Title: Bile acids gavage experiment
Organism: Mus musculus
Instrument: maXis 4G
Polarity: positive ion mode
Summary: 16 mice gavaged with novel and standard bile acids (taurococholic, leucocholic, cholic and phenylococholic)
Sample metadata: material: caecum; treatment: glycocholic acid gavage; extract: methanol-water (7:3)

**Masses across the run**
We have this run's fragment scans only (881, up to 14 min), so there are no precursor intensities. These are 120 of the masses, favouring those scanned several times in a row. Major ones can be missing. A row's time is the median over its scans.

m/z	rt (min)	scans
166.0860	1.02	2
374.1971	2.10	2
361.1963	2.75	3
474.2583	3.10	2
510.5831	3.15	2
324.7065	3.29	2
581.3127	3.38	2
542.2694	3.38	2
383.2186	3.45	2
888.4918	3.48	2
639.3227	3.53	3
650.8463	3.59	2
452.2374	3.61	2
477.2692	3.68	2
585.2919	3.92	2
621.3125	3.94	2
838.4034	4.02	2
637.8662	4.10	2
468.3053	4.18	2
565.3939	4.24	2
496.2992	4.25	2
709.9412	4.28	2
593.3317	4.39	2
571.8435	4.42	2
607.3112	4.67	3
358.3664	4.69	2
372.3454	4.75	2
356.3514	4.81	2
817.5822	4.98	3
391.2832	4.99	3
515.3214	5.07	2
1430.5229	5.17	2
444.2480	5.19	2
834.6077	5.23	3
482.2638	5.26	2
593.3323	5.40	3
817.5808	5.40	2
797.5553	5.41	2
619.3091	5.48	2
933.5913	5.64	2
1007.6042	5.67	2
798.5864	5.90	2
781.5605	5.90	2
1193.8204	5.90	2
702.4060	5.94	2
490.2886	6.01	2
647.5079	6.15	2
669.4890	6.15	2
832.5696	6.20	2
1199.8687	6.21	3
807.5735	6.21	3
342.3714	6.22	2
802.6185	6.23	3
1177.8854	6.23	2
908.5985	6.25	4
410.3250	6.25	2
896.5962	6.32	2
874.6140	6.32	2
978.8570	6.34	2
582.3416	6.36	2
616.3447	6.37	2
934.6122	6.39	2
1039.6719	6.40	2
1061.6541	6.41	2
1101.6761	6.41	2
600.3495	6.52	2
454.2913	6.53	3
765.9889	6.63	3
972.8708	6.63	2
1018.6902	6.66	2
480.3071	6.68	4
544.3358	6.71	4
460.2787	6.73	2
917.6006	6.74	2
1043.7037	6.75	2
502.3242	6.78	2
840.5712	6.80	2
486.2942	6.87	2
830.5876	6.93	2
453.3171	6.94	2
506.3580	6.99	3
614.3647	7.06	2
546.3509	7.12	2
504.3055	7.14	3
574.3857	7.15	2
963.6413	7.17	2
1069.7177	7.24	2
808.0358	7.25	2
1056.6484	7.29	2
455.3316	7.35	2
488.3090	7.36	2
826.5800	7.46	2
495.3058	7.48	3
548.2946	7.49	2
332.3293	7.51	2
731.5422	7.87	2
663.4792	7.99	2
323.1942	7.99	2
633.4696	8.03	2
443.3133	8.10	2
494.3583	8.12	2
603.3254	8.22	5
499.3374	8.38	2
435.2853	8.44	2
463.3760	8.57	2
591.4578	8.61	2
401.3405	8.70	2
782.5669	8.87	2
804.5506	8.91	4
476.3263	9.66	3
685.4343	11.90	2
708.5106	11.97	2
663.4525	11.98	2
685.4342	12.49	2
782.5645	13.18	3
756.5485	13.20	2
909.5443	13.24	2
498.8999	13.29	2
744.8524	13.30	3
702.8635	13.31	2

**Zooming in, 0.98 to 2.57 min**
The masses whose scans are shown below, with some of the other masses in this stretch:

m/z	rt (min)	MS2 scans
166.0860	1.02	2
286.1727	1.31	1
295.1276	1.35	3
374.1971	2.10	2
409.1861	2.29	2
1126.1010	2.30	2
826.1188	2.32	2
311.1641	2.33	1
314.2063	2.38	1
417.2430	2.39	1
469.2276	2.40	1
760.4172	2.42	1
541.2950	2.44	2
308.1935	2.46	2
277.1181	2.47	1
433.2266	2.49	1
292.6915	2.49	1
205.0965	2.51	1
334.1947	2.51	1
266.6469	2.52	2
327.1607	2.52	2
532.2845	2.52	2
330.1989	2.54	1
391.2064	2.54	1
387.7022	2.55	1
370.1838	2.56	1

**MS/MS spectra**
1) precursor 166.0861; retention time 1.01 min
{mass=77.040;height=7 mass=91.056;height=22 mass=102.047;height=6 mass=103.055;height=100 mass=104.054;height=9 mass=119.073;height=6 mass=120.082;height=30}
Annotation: Tentatively Phenylalanine, NC(Cc1ccccc1)C(=O)O or a related isomer (C9H11NO2, [M+H]+). This scan alone may not settle the call. (p = 0.50).
Ranked candidates for C9H11NO2 [M+H]+: Phenylalanine, NC(Cc1ccccc1)C(=O)O: 0.29; other: 0.71
Annotated peaks: m/z 120.082 C8H10N+ (CH2O2 lost); m/z 103.055 C8H7+ (CH5NO2 lost)

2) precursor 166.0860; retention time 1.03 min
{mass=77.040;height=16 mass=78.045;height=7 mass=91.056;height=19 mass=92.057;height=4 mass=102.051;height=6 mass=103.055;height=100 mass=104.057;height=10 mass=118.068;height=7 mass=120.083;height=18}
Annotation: Tentative composition C9H12NO2+. This scan alone may not settle the call. (p = 0.87).
Annotated peaks: m/z 103.055 C8H7+ (CH5NO2 lost)

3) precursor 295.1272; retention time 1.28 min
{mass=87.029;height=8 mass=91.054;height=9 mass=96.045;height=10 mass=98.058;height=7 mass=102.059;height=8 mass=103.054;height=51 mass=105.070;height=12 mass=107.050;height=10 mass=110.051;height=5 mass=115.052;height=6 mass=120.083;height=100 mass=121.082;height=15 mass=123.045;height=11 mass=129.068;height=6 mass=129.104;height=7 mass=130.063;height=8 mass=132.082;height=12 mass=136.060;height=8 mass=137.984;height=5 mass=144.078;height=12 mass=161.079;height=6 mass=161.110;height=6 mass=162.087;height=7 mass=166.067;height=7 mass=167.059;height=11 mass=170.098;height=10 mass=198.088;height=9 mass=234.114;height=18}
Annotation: C14H19N2O5+; most likely C14H18N2O5 as [M+H]+. No structure assigned. (p = 0.89). Class: Carboxylic acids and derivatives.
Ranked candidates for C14H18N2O5 [M+H]+: NC(=O)CCC(NC(Cc1ccccc1)C(=O)O)C(=O)O: 0.10; other: 0.90
Annotated peaks: m/z 234.114 C13H16NO3+ (CH3NO2 lost); m/z 170.098 C12H12N+ (C2H7NO5 lost); m/z 136.060 C4H10NO4+ (C10H9NO lost); m/z 132.082 C9H10N+ (C5H9NO5 lost); m/z 129.104 C6H13N2O+ (C8H6O4 lost); m/z 123.045 C7H7O2+ (C7H12N2O3 lost); m/z 107.050 C7H7O+ (C7H12N2O4 lost); m/z 105.070 C8H9+ (C6H10N2O5 lost); m/z 103.054 C8H7+ (C6H12N2O5 lost); m/z 96.045 C5H6NO+ (C9H13NO4 lost); m/z 91.054 C7H7+

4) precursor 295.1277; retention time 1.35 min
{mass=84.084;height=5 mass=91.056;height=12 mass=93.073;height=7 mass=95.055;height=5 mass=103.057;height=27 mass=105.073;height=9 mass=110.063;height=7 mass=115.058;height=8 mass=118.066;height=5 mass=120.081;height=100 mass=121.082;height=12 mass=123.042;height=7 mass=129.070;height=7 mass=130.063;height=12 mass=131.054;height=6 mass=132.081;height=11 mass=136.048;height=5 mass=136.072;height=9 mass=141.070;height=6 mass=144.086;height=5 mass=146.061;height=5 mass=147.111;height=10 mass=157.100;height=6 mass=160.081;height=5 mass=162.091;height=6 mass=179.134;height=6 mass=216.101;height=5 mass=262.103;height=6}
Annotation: C14H19N2O5+; most likely C14H18N2O5 as [M+H]+. No structure assigned. (p = 0.87). Class: Carboxylic acids and derivatives.
Annotated peaks: m/z 162.091 C10H12NO+ (C4H7NO4 lost); m/z 146.061 C9H8NO+ (C5H11NO4 lost); m/z 141.070 C11H9+ (C3H10N2O5 lost); m/z 132.081 C9H10N+ (C5H9NO5 lost); m/z 129.070 C10H9+ (C4H10N2O5 lost); m/z 120.081 C8H10N+ (C6H9NO5 lost); m/z 118.066 C8H8N+ (C6H11NO5 lost)

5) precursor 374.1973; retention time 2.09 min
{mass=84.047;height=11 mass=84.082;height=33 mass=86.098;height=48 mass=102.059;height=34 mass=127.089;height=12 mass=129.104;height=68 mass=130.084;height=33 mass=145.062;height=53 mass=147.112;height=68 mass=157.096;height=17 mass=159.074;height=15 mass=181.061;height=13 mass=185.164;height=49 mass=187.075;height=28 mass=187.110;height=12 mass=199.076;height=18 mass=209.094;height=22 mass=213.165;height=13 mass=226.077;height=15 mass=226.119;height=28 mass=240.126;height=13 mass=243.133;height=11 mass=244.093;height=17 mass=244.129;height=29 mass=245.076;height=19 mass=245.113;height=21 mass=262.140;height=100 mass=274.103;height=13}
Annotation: By mass alone: 147.112 C6H15N2O2+, 84.082 C5H10N+. Often a marker: 84.082 (lysine or pipecolate immonium); isomers are possible.

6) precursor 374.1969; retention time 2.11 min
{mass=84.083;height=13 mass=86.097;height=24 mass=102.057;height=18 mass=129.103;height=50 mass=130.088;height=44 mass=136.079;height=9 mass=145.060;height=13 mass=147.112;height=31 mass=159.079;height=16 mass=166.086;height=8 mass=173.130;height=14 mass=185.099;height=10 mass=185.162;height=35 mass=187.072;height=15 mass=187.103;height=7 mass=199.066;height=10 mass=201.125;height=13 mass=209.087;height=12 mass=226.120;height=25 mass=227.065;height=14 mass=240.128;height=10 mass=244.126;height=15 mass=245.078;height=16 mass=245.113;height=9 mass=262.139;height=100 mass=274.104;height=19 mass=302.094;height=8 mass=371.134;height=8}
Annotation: By mass alone: 147.112 C6H15N2O2+, 129.103 C6H13N2O+, 86.097 C5H12N+. Often a marker: 86.097 (leucine or isoleucine immonium); isomers are possible.

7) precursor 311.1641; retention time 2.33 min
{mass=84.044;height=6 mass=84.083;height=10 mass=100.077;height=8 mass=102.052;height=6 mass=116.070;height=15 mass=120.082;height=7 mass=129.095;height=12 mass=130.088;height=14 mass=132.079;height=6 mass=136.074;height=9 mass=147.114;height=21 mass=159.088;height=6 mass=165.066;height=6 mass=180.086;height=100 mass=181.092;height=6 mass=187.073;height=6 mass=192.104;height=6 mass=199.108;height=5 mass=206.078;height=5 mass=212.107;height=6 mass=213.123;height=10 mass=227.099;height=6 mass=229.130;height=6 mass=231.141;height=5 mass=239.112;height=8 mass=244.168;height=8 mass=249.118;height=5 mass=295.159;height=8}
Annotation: By mass alone: 120.082 C8H10N+, 100.077 C5H10NO+, 84.044 C4H6NO+.

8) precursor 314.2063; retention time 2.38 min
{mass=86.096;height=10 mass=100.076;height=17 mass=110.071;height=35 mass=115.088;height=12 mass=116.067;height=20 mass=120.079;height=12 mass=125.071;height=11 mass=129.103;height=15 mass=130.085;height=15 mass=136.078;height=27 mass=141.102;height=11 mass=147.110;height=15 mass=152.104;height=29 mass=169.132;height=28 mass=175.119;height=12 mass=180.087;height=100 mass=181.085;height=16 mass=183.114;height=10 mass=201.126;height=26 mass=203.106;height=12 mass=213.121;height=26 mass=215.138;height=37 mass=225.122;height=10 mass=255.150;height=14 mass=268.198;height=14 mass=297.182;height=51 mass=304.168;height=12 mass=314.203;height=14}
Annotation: C15H28N3O4+; most likely C15H27N3O4 as [M+H]+. No structure assigned.

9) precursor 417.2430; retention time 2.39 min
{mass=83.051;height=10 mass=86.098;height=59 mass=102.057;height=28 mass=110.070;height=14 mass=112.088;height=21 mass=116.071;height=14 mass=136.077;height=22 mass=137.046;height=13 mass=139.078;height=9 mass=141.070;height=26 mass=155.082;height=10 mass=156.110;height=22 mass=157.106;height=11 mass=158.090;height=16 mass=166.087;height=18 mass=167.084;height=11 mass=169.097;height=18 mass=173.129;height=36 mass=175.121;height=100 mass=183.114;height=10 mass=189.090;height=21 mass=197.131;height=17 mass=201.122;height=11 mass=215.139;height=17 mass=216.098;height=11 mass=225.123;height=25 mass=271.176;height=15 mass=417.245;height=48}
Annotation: C17H33N6O6+; most likely C17H32N6O6 as [M+H]+. No structure assigned. This scan alone may not settle the call. (p = 0.88).
Ranked candidates for C17H32N6O6 [M+H]+: CC(C)CC(NC(=O)CCC(N)C(=O)O)C(=O)NC(CCCN=C(N)N)C(=O)O: 0.16; glutamylleucylarginine, CC(C)CC(NC(=O)C(N)CCC(=O)O)C(=O)NC(CCCN=C(N)N)C(=O)O: 0.04; other: 0.80
Annotated peaks: m/z 417.245 precursor; m/z 271.176 C12H23N4O3+ (C5H10N2O3 lost); m/z 225.123 C11H17N2O3+ (C6H16N4O3 lost); m/z 216.098 C8H14N3O4+; m/z 215.139 C10H19N2O3+; m/z 189.090 C8H9N6+; m/z 183.114 C9H15N2O2+; m/z 173.129 C8H17N2O2+; m/z 169.097 C8H13N2O2+; m/z 166.087 C9H12NO2+; m/z 155.082 C7H11N2O2+; m/z 141.070 C11H9+; m/z 137.046 C5H5N4O+; m/z 116.071 C5H10NO2+; m/z 110.070 C5H8N3+

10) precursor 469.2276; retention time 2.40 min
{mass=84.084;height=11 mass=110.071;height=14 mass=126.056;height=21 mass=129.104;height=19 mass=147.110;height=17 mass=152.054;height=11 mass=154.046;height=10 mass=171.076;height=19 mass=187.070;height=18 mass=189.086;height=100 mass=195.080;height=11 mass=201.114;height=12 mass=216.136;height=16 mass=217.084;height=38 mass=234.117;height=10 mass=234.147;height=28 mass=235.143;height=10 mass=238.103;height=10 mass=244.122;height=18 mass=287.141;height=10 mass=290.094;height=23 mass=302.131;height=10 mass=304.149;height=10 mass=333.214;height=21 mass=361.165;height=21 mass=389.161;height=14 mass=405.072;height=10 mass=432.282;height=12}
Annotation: By mass alone: 171.076 C7H11N2O3+, 126.056 C6H8NO2+, 110.071 C5H8N3+.

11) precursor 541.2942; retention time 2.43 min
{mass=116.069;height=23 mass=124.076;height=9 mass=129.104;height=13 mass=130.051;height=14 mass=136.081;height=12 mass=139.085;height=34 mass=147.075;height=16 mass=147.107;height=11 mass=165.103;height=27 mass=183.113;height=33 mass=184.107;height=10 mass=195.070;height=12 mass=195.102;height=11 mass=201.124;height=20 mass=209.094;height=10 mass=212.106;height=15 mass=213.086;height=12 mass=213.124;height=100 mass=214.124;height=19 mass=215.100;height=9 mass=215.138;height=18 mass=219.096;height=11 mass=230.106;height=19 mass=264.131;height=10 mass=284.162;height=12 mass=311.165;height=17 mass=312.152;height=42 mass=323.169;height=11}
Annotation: By mass alone: 130.051 C5H8NO3+, 124.076 C7H10NO+.

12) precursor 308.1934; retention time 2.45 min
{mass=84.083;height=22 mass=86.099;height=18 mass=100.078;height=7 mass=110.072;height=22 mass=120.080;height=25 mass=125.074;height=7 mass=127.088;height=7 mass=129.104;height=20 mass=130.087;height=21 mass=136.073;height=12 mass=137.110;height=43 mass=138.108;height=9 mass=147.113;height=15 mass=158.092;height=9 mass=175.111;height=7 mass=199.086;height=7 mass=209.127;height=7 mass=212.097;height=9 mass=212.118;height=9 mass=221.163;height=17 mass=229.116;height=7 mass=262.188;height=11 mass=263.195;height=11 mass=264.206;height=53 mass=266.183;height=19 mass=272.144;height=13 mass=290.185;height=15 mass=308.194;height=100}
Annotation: Precursor loses H2O to 290.185, C2H2O to 266.183, CO2 to 264.206, CH2O2 to 262.188.

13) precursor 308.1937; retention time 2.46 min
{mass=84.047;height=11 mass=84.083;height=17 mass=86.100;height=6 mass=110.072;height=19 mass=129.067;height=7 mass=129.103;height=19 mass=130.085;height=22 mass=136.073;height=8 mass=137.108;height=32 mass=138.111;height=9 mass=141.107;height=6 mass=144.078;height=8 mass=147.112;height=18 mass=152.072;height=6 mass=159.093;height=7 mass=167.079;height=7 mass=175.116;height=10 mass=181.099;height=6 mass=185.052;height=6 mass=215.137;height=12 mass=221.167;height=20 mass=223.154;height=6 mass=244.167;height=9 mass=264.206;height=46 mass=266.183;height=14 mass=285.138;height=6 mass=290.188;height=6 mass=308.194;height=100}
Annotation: Precursor loses CO2 to 264.206. By mass alone: 137.108 C8H13N2+, 129.103 C6H13N2O+.

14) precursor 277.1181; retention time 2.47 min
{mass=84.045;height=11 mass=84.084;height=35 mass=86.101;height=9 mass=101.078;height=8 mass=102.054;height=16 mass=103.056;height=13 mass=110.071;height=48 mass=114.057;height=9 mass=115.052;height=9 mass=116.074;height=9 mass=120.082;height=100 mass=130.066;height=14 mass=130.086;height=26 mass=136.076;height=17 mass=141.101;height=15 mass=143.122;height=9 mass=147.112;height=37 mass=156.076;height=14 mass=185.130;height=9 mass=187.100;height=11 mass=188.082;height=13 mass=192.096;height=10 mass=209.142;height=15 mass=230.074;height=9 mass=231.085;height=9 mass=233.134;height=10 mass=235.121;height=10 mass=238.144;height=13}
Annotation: Tentative composition C14H17N2O4+. (p = 0.54). Class: Carboxylic acids and derivatives.
Annotated peaks: m/z 188.082 C12H12O2+•; m/z 187.100 C12H13NO+•; m/z 136.076 C8H10NO+ (C6H7NO3 lost); m/z 130.086 C6H12NO2+ (C8H5NO2 lost); m/z 130.066 C9H8N+ (C5H9NO4 lost); m/z 120.082 C8H10N+ (C6H7NO4 lost); m/z 102.054 C4H8NO2+ (C10H9NO2 lost); m/z 84.045 C4H6NO+ (C10H11NO3 lost)

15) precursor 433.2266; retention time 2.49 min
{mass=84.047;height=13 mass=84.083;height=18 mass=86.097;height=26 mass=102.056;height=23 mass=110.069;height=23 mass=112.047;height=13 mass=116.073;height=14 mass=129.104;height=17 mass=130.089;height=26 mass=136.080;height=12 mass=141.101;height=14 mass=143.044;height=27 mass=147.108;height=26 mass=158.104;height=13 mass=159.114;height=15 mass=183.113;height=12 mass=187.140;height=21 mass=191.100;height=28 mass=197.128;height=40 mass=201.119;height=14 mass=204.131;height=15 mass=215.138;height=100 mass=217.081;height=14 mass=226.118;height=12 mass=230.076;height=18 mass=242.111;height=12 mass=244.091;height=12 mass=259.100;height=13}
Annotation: By mass alone: 102.056 C4H8NO2+, 86.097 C5H12N+. Often a marker: 86.097 (leucine or isoleucine immonium); isomers are possible.

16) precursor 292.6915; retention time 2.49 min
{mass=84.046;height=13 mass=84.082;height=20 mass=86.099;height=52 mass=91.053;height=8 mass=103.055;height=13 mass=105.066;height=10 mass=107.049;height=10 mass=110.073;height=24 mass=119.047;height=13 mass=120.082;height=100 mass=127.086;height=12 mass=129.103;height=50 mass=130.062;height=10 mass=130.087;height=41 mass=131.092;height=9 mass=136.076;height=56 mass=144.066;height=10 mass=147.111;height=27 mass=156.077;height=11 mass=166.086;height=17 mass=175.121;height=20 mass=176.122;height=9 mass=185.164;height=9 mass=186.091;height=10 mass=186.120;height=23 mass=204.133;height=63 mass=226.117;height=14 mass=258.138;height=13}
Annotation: Unknown.

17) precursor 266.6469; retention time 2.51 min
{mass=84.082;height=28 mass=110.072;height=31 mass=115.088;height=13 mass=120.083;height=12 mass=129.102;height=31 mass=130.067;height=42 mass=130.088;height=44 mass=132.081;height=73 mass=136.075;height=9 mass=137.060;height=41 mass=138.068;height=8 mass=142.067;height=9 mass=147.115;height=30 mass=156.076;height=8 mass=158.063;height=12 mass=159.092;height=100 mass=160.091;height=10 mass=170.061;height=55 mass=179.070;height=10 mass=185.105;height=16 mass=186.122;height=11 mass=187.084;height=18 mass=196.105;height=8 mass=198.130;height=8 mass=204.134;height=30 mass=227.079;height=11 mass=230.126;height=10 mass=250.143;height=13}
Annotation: No annotation.

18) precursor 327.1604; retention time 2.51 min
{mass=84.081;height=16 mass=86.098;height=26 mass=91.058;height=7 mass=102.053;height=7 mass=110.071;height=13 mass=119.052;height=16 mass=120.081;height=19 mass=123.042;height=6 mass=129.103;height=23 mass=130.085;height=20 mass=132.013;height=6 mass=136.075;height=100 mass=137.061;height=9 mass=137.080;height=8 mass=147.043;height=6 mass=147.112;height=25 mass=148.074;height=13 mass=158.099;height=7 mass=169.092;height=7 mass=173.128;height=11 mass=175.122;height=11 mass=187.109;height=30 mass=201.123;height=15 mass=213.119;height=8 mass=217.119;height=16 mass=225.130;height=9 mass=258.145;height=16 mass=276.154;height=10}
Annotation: By mass alone: 137.061 C8H9O2+, 129.103 C6H13N2O+, 120.081 C8H10N+, 84.081 C5H10N+. Often a marker: 120.081 (phenylalanine immonium), 84.081 (lysine or pipecolate immonium); isomers are possible.

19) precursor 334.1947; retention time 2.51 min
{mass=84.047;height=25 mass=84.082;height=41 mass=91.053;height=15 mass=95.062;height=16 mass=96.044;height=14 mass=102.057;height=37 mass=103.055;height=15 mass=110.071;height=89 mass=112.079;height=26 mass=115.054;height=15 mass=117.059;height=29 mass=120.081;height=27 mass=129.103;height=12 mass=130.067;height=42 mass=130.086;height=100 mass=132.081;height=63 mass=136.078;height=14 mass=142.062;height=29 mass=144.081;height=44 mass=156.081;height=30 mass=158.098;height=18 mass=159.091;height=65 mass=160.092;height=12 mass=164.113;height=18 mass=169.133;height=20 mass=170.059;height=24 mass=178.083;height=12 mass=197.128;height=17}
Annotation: By mass alone: 156.081 C11H10N+, 144.081 C10H10N+, 132.081 C9H10N+, 129.103 C6H13N2O+, 120.081 C8H10N+, 103.055 C8H7+. Often a marker: 120.081 (phenylalanine immonium); isomers are possible.

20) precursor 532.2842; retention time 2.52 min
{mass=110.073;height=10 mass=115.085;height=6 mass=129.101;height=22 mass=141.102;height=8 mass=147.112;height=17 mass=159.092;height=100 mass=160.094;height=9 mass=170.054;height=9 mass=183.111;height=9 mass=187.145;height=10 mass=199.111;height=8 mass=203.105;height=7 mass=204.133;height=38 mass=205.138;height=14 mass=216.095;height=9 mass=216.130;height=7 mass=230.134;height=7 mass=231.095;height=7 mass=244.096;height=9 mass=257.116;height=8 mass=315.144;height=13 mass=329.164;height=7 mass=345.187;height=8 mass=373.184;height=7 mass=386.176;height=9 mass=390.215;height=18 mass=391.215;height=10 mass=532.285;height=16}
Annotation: Tentatively CC(N)C(=O)NC(C)C(=O)NC(Cc1c[nH]c2ccccc12)C(=O)NCC(=O)NC(CCCCN)C(=O)O or a related isomer (C25H37N7O6, [M+H]+). This scan alone may not settle the call. (p = 0.65).
Annotated peaks: m/z 532.285 precursor; m/z 391.215 C23H27N4O2+; m/z 390.215 C19H28N5O4+ (C6H10N2O2 lost); m/z 373.184 C14H25N6O6+ (C11H13N lost); m/z 329.164 C22H21N2O+; m/z 257.116 C12H13N6O+; m/z 203.105 C9H11N6+; m/z 187.145 C9H19N2O2+; m/z 159.092 C10H11N2+; m/z 147.112 C6H15N2O2+; m/z 141.102 C7H13N2O+

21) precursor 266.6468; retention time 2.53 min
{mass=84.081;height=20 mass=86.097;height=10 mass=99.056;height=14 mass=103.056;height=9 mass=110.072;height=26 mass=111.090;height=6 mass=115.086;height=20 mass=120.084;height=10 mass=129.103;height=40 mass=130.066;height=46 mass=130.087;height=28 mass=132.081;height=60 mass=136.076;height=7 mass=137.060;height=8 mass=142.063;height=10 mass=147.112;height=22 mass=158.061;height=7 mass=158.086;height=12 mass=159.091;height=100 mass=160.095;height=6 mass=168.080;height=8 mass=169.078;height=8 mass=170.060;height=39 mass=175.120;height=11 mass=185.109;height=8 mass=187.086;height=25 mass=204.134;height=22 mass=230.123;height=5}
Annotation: Unknown.

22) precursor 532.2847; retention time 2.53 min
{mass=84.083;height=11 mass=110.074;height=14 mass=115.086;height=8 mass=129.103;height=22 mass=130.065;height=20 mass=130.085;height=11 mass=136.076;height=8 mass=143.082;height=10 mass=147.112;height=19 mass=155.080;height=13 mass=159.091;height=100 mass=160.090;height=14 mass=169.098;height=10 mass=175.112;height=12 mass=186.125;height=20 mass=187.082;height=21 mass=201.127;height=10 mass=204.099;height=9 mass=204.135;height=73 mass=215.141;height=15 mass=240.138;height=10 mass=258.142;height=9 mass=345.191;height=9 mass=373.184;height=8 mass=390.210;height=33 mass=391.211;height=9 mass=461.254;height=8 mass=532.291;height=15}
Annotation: Tentatively CC(N)C(=O)NC(C)C(=O)NC(Cc1c[nH]c2ccccc12)C(=O)NCC(=O)NC(CCCCN)C(=O)O or a related isomer (C25H37N7O6, [M+H]+). (p = 0.66). Class: Polypeptides.
Annotated peaks: m/z 532.291 precursor; m/z 461.254 C22H33N6O5+ (C3H5NO lost); m/z 390.210 C14H28N7O6+ (C11H10 lost); m/z 373.184 C14H25N6O6+ (C11H13N lost); m/z 258.142 C6H20N5O6+; m/z 240.138 C16H18NO+; m/z 215.141 C13H17N3+•; m/z 204.135 C8H18N3O3+; m/z 201.127 C14H17O+; m/z 187.082 C6H11N4O3+; m/z 175.112 C12H15O+; m/z 169.098 C8H13N2O2+; m/z 159.091 C10H11N2+; m/z 155.080 C5H9N5O+•; m/z 147.112 C6H15N2O2+; m/z 143.082 C6H11N2O2+; m/z 136.076 C8H10NO+; m/z 130.065 C9H8N+; m/z 129.103 C6H13N2O+; m/z 115.086 C5H11N2O+

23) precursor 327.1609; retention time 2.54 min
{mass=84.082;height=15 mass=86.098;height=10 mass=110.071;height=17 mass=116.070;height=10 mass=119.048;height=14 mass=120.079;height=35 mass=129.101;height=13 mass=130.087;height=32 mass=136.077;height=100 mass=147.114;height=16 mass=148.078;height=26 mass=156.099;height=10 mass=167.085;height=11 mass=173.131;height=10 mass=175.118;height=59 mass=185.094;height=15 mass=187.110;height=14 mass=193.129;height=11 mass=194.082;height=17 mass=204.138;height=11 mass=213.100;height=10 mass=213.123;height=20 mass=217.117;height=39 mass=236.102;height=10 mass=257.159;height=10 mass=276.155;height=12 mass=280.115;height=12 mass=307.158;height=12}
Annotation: By mass alone: 116.070 C5H10NO2+.

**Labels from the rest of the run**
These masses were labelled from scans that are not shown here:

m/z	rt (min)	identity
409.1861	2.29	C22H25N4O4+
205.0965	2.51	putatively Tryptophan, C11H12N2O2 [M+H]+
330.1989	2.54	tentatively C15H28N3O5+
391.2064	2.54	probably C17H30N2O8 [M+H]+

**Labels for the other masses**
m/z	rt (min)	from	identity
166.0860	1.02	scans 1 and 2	tentatively Phenylalanine or an isomer, C9H11NO2 [M+H]+
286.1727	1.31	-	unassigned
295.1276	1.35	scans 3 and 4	probably C14H18N2O5 [M+H]+
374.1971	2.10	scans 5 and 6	unassigned
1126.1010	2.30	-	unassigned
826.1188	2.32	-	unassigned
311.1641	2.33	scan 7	unassigned
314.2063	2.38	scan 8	probably C15H27N3O4 [M+H]+
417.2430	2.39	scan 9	probably C17H32N6O6 [M+H]+
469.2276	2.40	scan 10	unassigned
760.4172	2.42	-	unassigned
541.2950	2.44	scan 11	unassigned
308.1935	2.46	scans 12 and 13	unassigned
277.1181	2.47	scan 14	tentatively C14H17N2O4+
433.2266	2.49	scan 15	unassigned
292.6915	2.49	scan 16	unassigned
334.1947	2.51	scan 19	unassigned
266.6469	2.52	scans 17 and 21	unassigned
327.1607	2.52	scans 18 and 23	unassigned
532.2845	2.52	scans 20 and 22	tentatively CC(N)C(=O)NC(C)C(=O)NC(Cc1c[nH]c2ccccc12)C(=O)NCC(=O)NC(CCCCN)C(=O)O or an isomer, C25H37N7O6 [M+H]+
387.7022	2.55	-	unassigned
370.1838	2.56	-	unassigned